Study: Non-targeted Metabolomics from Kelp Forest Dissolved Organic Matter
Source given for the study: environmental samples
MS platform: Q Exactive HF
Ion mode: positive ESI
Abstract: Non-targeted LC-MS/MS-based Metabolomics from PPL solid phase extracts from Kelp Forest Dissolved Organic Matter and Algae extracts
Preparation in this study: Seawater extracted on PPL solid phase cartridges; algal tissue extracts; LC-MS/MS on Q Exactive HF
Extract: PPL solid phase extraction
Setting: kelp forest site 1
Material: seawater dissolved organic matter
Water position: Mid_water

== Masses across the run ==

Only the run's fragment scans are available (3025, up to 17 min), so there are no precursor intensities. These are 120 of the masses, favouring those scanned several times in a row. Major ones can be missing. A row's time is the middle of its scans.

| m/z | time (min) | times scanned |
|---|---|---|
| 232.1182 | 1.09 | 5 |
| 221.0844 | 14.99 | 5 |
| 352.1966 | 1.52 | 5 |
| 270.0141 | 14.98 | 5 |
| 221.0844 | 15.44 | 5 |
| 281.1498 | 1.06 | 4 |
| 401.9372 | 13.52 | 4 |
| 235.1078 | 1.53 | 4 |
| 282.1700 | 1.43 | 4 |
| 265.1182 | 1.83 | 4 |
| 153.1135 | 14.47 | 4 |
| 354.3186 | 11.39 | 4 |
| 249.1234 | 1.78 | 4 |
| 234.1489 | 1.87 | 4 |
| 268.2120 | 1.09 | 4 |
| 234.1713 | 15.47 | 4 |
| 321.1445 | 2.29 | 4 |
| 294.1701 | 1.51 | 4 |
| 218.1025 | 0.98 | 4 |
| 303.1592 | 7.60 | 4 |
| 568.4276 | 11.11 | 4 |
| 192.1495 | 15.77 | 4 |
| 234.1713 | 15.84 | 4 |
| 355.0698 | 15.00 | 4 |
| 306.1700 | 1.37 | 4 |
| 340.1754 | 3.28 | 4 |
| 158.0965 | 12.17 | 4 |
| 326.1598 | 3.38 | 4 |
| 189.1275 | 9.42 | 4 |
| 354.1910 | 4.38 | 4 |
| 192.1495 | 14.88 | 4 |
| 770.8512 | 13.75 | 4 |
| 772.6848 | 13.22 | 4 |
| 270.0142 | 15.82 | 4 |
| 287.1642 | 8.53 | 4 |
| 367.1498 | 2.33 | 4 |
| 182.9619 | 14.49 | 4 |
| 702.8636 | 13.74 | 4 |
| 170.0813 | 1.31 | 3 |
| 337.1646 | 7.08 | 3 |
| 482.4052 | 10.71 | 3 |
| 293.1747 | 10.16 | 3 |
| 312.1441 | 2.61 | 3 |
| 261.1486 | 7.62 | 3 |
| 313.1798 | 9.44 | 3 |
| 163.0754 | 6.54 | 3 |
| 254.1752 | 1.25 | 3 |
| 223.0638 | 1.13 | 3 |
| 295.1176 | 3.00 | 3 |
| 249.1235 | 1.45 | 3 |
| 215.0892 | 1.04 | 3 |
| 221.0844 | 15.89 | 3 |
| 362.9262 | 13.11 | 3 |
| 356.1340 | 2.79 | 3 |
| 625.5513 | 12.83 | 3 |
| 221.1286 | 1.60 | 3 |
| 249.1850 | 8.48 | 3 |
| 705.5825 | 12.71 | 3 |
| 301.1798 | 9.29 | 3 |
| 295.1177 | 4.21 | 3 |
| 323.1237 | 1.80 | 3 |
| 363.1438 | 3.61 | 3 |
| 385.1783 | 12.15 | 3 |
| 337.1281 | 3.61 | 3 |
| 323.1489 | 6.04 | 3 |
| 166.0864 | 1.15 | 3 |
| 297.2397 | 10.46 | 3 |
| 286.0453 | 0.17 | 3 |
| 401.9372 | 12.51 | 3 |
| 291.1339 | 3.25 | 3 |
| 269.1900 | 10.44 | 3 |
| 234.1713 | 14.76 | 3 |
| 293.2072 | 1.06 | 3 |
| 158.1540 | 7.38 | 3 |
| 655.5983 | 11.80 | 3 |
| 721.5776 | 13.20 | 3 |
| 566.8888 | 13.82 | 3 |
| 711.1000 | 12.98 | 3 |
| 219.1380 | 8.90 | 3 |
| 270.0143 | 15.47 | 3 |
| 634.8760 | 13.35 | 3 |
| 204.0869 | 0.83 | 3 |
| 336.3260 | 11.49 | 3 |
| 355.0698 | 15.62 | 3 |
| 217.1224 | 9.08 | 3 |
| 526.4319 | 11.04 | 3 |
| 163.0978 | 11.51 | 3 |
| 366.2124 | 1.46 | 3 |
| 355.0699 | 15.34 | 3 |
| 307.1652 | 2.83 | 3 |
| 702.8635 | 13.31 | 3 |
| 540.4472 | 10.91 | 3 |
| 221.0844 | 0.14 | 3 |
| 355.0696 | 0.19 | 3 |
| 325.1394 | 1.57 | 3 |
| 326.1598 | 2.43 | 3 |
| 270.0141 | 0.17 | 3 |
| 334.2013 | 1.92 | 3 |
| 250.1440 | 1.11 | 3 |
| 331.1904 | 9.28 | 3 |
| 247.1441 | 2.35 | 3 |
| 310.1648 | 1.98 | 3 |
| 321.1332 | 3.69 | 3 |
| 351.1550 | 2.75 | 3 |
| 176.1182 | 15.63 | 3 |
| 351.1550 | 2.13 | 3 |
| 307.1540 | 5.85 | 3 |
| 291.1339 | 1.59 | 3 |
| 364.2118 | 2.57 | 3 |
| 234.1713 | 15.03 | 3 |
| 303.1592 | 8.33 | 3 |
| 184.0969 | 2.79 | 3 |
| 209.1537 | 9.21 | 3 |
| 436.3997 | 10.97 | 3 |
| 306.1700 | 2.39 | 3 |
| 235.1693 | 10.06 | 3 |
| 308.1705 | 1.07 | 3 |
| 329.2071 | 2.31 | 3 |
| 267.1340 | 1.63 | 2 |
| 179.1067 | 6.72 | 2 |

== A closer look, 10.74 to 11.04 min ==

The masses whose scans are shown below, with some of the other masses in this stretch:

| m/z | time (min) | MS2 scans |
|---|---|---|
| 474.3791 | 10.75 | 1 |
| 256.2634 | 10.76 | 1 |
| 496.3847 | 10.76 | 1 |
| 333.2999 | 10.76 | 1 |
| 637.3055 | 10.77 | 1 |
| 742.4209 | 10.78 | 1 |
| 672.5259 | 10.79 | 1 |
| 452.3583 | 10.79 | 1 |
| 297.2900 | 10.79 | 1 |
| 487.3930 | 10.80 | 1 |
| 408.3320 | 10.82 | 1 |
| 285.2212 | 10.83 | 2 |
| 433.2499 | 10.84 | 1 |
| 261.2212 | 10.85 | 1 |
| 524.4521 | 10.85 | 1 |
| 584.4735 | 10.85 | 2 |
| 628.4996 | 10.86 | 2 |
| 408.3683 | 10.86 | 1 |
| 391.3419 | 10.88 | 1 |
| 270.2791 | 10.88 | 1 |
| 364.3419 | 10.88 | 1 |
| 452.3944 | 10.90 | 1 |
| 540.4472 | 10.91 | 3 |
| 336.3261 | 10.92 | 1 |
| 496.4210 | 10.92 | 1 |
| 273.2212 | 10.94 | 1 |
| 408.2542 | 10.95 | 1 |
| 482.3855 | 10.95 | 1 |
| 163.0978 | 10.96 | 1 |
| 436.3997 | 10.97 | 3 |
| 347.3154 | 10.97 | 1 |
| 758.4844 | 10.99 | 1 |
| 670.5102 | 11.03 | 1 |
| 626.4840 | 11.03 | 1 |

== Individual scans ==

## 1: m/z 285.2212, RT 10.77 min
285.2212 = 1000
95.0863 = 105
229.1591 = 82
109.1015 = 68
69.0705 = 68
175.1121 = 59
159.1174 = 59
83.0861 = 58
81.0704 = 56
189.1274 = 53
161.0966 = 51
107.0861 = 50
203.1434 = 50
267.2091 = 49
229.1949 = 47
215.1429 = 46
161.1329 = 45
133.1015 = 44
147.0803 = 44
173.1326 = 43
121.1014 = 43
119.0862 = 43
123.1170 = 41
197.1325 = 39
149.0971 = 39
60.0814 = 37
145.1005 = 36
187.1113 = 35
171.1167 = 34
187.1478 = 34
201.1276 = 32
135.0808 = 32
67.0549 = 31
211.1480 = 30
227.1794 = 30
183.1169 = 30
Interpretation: Composition C20H29O+; not identified further. Estimated probability 1.00.
Peak assignments: m/z 67.0549 C5H7+ | m/z 69.0705 C5H9+ | m/z 81.0704 C6H9+ | m/z 83.0861 C6H11+ | m/z 95.0863 C7H11+ (loss of C13H18O) | m/z 107.0861 C8H11+ (loss of C12H18O) | m/z 109.1015 C8H13+ (loss of C12H16O) | m/z 119.0862 C9H11+ (loss of C11H18O) | m/z 121.1014 C9H13+ (loss of C11H16O) | m/z 123.1170 C9H15+ (loss of C11H14O) | m/z 133.1015 C10H13+ (loss of C10H16O) | m/z 135.0808 C9H11O+ (loss of C11H18) | m/z 147.0803 C10H11O+ (loss of C10H18) | m/z 149.0971 C10H13O+ (loss of C10H16) | m/z 159.1174 C12H15+ (loss of C8H14O) | m/z 161.0966 C11H13O+ (loss of C9H16) | m/z 161.1329 C12H17+ (loss of C8H12O) | m/z 171.1167 C13H15+ (loss of C7H14O) | m/z 173.1326 C13H17+ (loss of C7H12O) | m/z 175.1121 C12H15O+ (loss of C8H14) | m/z 183.1169 C14H15+ (loss of C6H14O) | m/z 187.1113 C13H15O+ (loss of C7H14) | m/z 187.1478 C14H19+ (loss of C6H10O) | m/z 189.1274 C13H17O+ (loss of C7H12) | m/z 197.1325 C15H17+ (loss of C5H12O) | m/z 201.1276 C14H17O+ (loss of C6H12) | m/z 203.1434 C14H19O+ (loss of C6H10) | m/z 211.1480 C16H19+ (loss of C4H10O) | m/z 215.1429 C15H19O+ (loss of C5H10) | m/z 227.1794 C17H23+ (loss of C3H6O) | m/z 229.1591 C16H21O+ (loss of C4H8) | m/z 229.1949 C17H25+ (loss of C3H4O) | m/z 285.2212 C20H29O+ (precursor)

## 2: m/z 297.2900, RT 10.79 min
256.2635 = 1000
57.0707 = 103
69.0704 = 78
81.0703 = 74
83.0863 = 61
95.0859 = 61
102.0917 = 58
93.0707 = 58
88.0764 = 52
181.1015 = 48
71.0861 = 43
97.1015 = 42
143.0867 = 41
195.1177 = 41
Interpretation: [M+CH3CN+H]+ of C16H33NO; a weak lead is Palmitamide, CCCCCCCCCCCCCCCC(N)=O or something close to it. This ion alone may not settle the call. Estimated probability 0.51.
Peak assignments: m/z 57.0707 C4H9+ | m/z 69.0704 C5H9+ | m/z 71.0861 C5H11+ | m/z 81.0703 C6H9+ | m/z 83.0863 C6H11+ | m/z 88.0764 C4H10NO+ | m/z 93.0707 C7H9+ | m/z 95.0859 C7H11+ | m/z 97.1015 C7H13+ | m/z 102.0917 C5H12NO+ (loss of C13H25N) | m/z 256.2635 C16H34NO+ (loss of C2H3N)

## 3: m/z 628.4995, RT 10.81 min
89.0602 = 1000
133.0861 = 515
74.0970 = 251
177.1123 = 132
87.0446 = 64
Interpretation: Best ion formula, uncertain: C32H70NO10+. Estimated probability 0.88. Likely class: Organooxygen compounds.
Peak assignments: m/z 87.0446 C4H7O2+ | m/z 89.0602 C4H9O2+ | m/z 133.0861 C6H13O3+ | m/z 177.1123 C8H17O4+

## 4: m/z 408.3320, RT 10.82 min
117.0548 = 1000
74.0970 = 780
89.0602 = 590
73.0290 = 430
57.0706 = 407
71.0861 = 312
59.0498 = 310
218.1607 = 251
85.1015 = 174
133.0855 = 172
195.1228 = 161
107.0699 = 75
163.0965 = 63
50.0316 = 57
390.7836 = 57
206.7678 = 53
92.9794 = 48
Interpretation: Composition C21H46NO6+; not identified further. Estimated probability 0.99.
Peak assignments: m/z 57.0706 C4H9+ | m/z 59.0498 C3H7O+ | m/z 71.0861 C5H11+ | m/z 73.0290 C3H5O2+ | m/z 85.1015 C6H13+ | m/z 107.0699 C4H11O3+ | m/z 117.0548 C5H9O3+ | m/z 163.0965 C7H15O4+ | m/z 195.1228 C8H19O5+

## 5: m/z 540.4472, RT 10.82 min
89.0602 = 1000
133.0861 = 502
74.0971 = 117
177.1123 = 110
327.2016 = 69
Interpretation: [M+NH4]+ of C28H58O8; a weak lead is CCCCCCCCCCCCCCOCCOCCOCCOCCOCCOCCOCCO or something close to it. Estimated probability 0.60. Likely class: Organooxygen compounds.
Peak assignments: m/z 327.2016 C14H31O8+

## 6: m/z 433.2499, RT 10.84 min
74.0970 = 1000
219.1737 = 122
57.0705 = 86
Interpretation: By mass alone: 74.0970 C4H12N+, 57.0705 C4H9+.

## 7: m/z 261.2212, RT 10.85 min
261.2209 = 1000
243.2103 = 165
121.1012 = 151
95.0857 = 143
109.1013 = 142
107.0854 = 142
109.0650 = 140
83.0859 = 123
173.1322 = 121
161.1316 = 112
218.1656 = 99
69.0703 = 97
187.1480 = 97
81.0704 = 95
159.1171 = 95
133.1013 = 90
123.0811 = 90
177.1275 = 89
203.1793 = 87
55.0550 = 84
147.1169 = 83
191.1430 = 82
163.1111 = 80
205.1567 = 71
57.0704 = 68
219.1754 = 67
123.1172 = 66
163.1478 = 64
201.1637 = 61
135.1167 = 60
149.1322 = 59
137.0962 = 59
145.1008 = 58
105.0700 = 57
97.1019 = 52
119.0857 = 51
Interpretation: Composition C18H29O+; not identified further. Estimated probability 1.00.
Peak assignments: m/z 55.0550 C4H7+ | m/z 57.0704 C4H9+ | m/z 69.0703 C5H9+ (loss of C13H20O) | m/z 81.0704 C6H9+ (loss of C12H20O) | m/z 83.0859 C6H11+ (loss of C12H18O) | m/z 95.0857 C7H11+ (loss of C11H18O) | m/z 97.1019 C7H13+ (loss of C11H16O) | m/z 105.0700 C8H9+ (loss of C10H20O) | m/z 107.0854 C8H11+ (loss of C10H18O) | m/z 109.0650 C7H9O+ (loss of C11H20) | m/z 109.1013 C8H13+ (loss of C10H16O) | m/z 119.0857 C9H11+ (loss of C9H18O) | m/z 121.1012 C9H13+ (loss of C9H16O) | m/z 123.0811 C8H11O+ (loss of C10H18) | m/z 123.1172 C9H15+ (loss of C9H14O) | m/z 133.1013 C10H13+ (loss of C8H16O) | m/z 135.1167 C10H15+ (loss of C8H14O) | m/z 137.0962 C9H13O+ (loss of C9H16) | m/z 145.1008 C11H13+ (loss of C7H16O) | m/z 147.1169 C11H15+ (loss of C7H14O) | m/z 149.1322 C11H17+ (loss of C7H12O) | m/z 159.1171 C12H15+ (loss of C6H14O) | m/z 163.1478 C12H19+ (loss of C6H10O) | m/z 173.1322 C13H17+ (loss of C5H12O) | m/z 177.1275 C12H17O+ (loss of C6H12) | m/z 187.1480 C14H19+ (loss of C4H10O) | m/z 191.1430 C13H19O+ (loss of C5H10) | m/z 201.1637 C15H21+ (loss of C3H8O) | m/z 203.1793 C15H23+ (loss of C3H6O) | m/z 219.1754 C15H23O+ (loss of C3H6) | m/z 261.2209 C18H29O+ (precursor)

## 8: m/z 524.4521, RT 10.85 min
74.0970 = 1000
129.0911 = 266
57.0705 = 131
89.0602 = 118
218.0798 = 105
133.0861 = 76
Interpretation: Best ion formula, uncertain: C28H62NO7+. This scan alone may not settle the call. Estimated probability 0.79.
Peak assignments: m/z 57.0705 C4H9+ | m/z 129.0911 C7H13O2+

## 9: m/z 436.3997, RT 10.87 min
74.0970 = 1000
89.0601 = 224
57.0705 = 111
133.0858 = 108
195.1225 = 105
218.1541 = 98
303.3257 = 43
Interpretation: Best ion formula, uncertain: C24H54NO5+. Estimated probability 0.87. Likely class: Organooxygen compounds.
Peak assignments: m/z 57.0705 C4H9+ | m/z 195.1225 C8H19O5+

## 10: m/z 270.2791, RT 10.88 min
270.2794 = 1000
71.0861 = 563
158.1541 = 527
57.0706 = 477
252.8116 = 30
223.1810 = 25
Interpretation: C17H36NO+; most likely C17H35NO as [M+H]+. No structure assigned. Estimated probability 0.97.
Possible structures for C17H35NO [M+H]+ (probability): N,N-bis(2-ethylhexyl)formamide, CCCCC(CC)CN(C=O)CC(CC)CCCC (0.28) | N,N-dioctylformamide, CCCCCCCCN(C=O)CCCCCCCC (0.06) | N-octylnonanamide, CCCCCCCCNC(=O)CCCCCCCC (0.04) | none of these (0.62)
Peak assignments: m/z 57.0706 C4H9+ | m/z 71.0861 C5H11+ (loss of C12H25NO) | m/z 158.1541 C9H20NO+ (loss of C8H16) | m/z 270.2794 C17H36NO+ (precursor)

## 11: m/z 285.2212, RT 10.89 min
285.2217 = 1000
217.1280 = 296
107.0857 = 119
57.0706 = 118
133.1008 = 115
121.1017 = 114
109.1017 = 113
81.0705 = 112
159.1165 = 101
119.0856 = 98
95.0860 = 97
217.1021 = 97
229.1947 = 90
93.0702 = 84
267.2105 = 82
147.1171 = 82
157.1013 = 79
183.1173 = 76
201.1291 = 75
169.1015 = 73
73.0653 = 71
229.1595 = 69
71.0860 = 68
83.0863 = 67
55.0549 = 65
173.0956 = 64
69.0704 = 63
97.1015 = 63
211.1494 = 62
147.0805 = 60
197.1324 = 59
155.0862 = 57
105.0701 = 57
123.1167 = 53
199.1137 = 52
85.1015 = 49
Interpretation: Composition C20H29O+; not identified further. Estimated probability 0.97.
Peak assignments: m/z 55.0549 C4H7+ | m/z 57.0706 C4H9+ | m/z 69.0704 C5H9+ | m/z 71.0860 C5H11+ | m/z 73.0653 C4H9O+ | m/z 81.0705 C6H9+ | m/z 83.0863 C6H11+ | m/z 85.1015 C6H13+ | m/z 93.0702 C7H9+ (loss of C13H20O) | m/z 95.0860 C7H11+ (loss of C13H18O) | m/z 97.1015 C7H13+ (loss of C13H16O) | m/z 105.0701 C8H9+ (loss of C12H20O) | m/z 107.0857 C8H11+ (loss of C12H18O) | m/z 109.1017 C8H13+ (loss of C12H16O) | m/z 119.0856 C9H11+ (loss of C11H18O) | m/z 121.1017 C9H13+ (loss of C11H16O) | m/z 123.1167 C9H15+ (loss of C11H14O) | m/z 133.1008 C10H13+ (loss of C10H16O) | m/z 147.0805 C10H11O+ (loss of C10H18) | m/z 147.1171 C11H15+ (loss of C9H14O) | m/z 155.0862 C12H11+ (loss of C8H18O) | m/z 157.1013 C12H13+ (loss of C8H16O) | m/z 159.1165 C12H15+ (loss of C8H14O) | m/z 169.1015 C13H13+ (loss of C7H16O) | m/z 173.0956 C12H13O+ (loss of C8H16) | m/z 183.1173 C14H15+ (loss of C6H14O) | m/z 197.1324 C15H17+ (loss of C5H12O) | m/z 211.1494 C16H19+ (loss of C4H10O) | m/z 229.1595 C16H21O+ (loss of C4H8) | m/z 267.2105 C20H27+ (loss of H2O) | m/z 285.2217 C20H29O+ (precursor)

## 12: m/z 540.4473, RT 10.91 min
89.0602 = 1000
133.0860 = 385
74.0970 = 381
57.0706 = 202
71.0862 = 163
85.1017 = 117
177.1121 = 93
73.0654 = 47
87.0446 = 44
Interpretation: Composition C28H62NO8+; not identified further. Estimated probability 0.94. Likely class: Organooxygen compounds.
Peak assignments: m/z 57.0706 C4H9+ | m/z 71.0862 C5H11+ | m/z 73.0654 C4H9O+ | m/z 85.1017 C6H13+ | m/z 87.0446 C4H7O2+

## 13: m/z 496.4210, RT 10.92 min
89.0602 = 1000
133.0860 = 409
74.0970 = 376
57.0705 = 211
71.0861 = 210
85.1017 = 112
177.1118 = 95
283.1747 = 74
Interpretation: Composition C26H58NO7+; not identified further. Estimated probability 0.96. Likely class: Organooxygen compounds.
Peak assignments: m/z 57.0705 C4H9+ | m/z 71.0861 C5H11+ | m/z 85.1017 C6H13+

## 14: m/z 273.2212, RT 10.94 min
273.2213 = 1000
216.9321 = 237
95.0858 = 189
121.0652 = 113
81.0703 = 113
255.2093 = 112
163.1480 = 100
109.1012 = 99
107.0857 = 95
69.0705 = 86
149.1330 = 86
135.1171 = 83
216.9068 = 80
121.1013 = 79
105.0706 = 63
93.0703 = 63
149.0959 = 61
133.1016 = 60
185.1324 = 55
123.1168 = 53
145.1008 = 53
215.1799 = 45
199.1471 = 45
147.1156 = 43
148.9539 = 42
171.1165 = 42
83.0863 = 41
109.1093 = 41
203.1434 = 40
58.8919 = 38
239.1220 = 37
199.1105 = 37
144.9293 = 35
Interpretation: Composition C19H29O+; not identified further. Estimated probability 0.99.
Peak assignments: m/z 69.0705 C5H9+ | m/z 81.0703 C6H9+ (loss of C13H20O) | m/z 83.0863 C6H11+ (loss of C13H18O) | m/z 93.0703 C7H9+ (loss of C12H20O) | m/z 95.0858 C7H11+ (loss of C12H18O) | m/z 105.0706 C8H9+ (loss of C11H20O) | m/z 107.0857 C8H11+ (loss of C11H18O) | m/z 109.1012 C8H13+ (loss of C11H16O) | m/z 121.0652 C8H9O+ (loss of C11H20) | m/z 121.1013 C9H13+ (loss of C10H16O) | m/z 123.1168 C9H15+ (loss of C10H14O) | m/z 133.1016 C10H13+ (loss of C9H16O) | m/z 135.1171 C10H15+ (loss of C9H14O) | m/z 145.1008 C11H13+ (loss of C8H16O) | m/z 149.0959 C10H13O+ (loss of C9H16) | m/z 149.1330 C11H17+ (loss of C8H12O) | m/z 163.1480 C12H19+ (loss of C7H10O) | m/z 171.1165 C13H15+ (loss of C6H14O) | m/z 185.1324 C14H17+ (loss of C5H12O) | m/z 203.1434 C14H19O+ (loss of C5H10) | m/z 215.1799 C16H23+ (loss of C3H6O) | m/z 273.2213 C19H29O+ (precursor)

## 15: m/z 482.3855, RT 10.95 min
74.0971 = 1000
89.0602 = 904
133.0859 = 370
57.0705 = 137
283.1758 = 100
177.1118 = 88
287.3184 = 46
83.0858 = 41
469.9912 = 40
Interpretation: Best ion formula, uncertain: C28H52NO5+. Estimated probability 0.80.
Peak assignments: m/z 57.0705 C4H9+ | m/z 83.0858 C6H11+

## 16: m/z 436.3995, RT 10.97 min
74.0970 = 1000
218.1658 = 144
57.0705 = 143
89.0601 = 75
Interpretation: Composition C24H54NO5+; not identified further. Estimated probability 0.97. Likely class: Organooxygen compounds. This scan alone may not settle the call.
Peak assignments: m/z 57.0705 C4H9+

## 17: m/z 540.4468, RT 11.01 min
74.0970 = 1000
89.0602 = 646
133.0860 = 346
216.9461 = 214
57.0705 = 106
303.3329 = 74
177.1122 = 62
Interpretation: Composition C28H62NO8+; not identified further. Estimated probability 0.92. Likely class: Organooxygen compounds. This scan alone may not settle the call.
Peak assignments: m/z 57.0705 C4H9+

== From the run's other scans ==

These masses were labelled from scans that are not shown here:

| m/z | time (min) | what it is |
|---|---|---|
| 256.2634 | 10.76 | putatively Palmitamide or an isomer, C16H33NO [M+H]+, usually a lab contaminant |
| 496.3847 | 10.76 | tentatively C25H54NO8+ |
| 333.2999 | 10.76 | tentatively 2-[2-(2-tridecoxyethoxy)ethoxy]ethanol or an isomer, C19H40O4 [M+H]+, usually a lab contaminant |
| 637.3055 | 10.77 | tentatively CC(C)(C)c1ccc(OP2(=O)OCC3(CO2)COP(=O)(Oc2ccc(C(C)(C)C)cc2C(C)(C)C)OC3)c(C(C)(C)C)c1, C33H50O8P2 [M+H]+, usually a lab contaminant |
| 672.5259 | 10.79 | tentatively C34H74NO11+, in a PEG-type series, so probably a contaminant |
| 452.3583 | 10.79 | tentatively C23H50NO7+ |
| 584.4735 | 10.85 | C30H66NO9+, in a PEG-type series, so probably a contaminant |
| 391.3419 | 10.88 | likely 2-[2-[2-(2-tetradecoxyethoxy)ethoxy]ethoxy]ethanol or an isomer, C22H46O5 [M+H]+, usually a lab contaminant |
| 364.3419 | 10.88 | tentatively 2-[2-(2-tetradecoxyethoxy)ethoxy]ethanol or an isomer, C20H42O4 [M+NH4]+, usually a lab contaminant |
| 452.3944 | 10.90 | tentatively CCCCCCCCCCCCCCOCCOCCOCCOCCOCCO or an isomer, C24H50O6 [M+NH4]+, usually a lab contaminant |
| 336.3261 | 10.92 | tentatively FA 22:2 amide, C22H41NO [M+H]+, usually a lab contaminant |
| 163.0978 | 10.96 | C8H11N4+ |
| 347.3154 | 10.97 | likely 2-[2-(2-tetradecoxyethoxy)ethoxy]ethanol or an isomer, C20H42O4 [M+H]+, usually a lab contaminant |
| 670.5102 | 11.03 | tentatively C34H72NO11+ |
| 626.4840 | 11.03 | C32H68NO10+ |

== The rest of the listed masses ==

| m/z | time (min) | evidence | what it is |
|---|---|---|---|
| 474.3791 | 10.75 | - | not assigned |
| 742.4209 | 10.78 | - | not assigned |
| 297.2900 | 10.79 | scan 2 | tentatively Palmitamide or an isomer, C16H33NO [M+CH3CN+H]+, usually a lab contaminant |
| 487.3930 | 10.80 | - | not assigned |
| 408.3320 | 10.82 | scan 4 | C21H46NO6+ |
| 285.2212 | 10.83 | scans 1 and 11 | C20H29O+ |
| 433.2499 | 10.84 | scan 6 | not assigned |
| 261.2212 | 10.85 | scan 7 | C18H29O+ |
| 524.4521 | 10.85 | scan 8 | tentatively C28H62NO7+, in a PEG-type series, so probably a contaminant |
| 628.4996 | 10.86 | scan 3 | tentatively C32H70NO10+, in a PEG-type series, so probably a contaminant |
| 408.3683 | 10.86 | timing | probably [M+NH4]+ of the molecule that gives 391.3419 (C22H46O5), usually a lab contaminant |
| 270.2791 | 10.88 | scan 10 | probably C17H35NO [M+H]+ |
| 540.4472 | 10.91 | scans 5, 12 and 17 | tentatively CCCCCCCCCCCCCCOCCOCCOCCOCCOCCOCCOCCO or an isomer, C28H58O8 [M+NH4]+, usually a lab contaminant |
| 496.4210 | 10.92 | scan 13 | C26H58NO7+, in a PEG-type series, so probably a contaminant |
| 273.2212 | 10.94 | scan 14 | C19H29O+ |
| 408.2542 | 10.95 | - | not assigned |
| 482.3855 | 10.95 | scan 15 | tentatively C28H52NO5+ |
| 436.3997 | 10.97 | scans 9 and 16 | tentatively C24H54NO5+, in a PEG-type series, so probably a contaminant |
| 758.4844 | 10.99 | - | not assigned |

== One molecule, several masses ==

- At 10.88 min, 2 masses probably come from one molecule, likely 2-[2-[2-(2-tetradecoxyethoxy)ethoxy]ethoxy]ethanol or an isomer (C22H46O5), usually a lab contaminant: 391.3419 [M+H]+ and 408.3683 [M+NH4]+.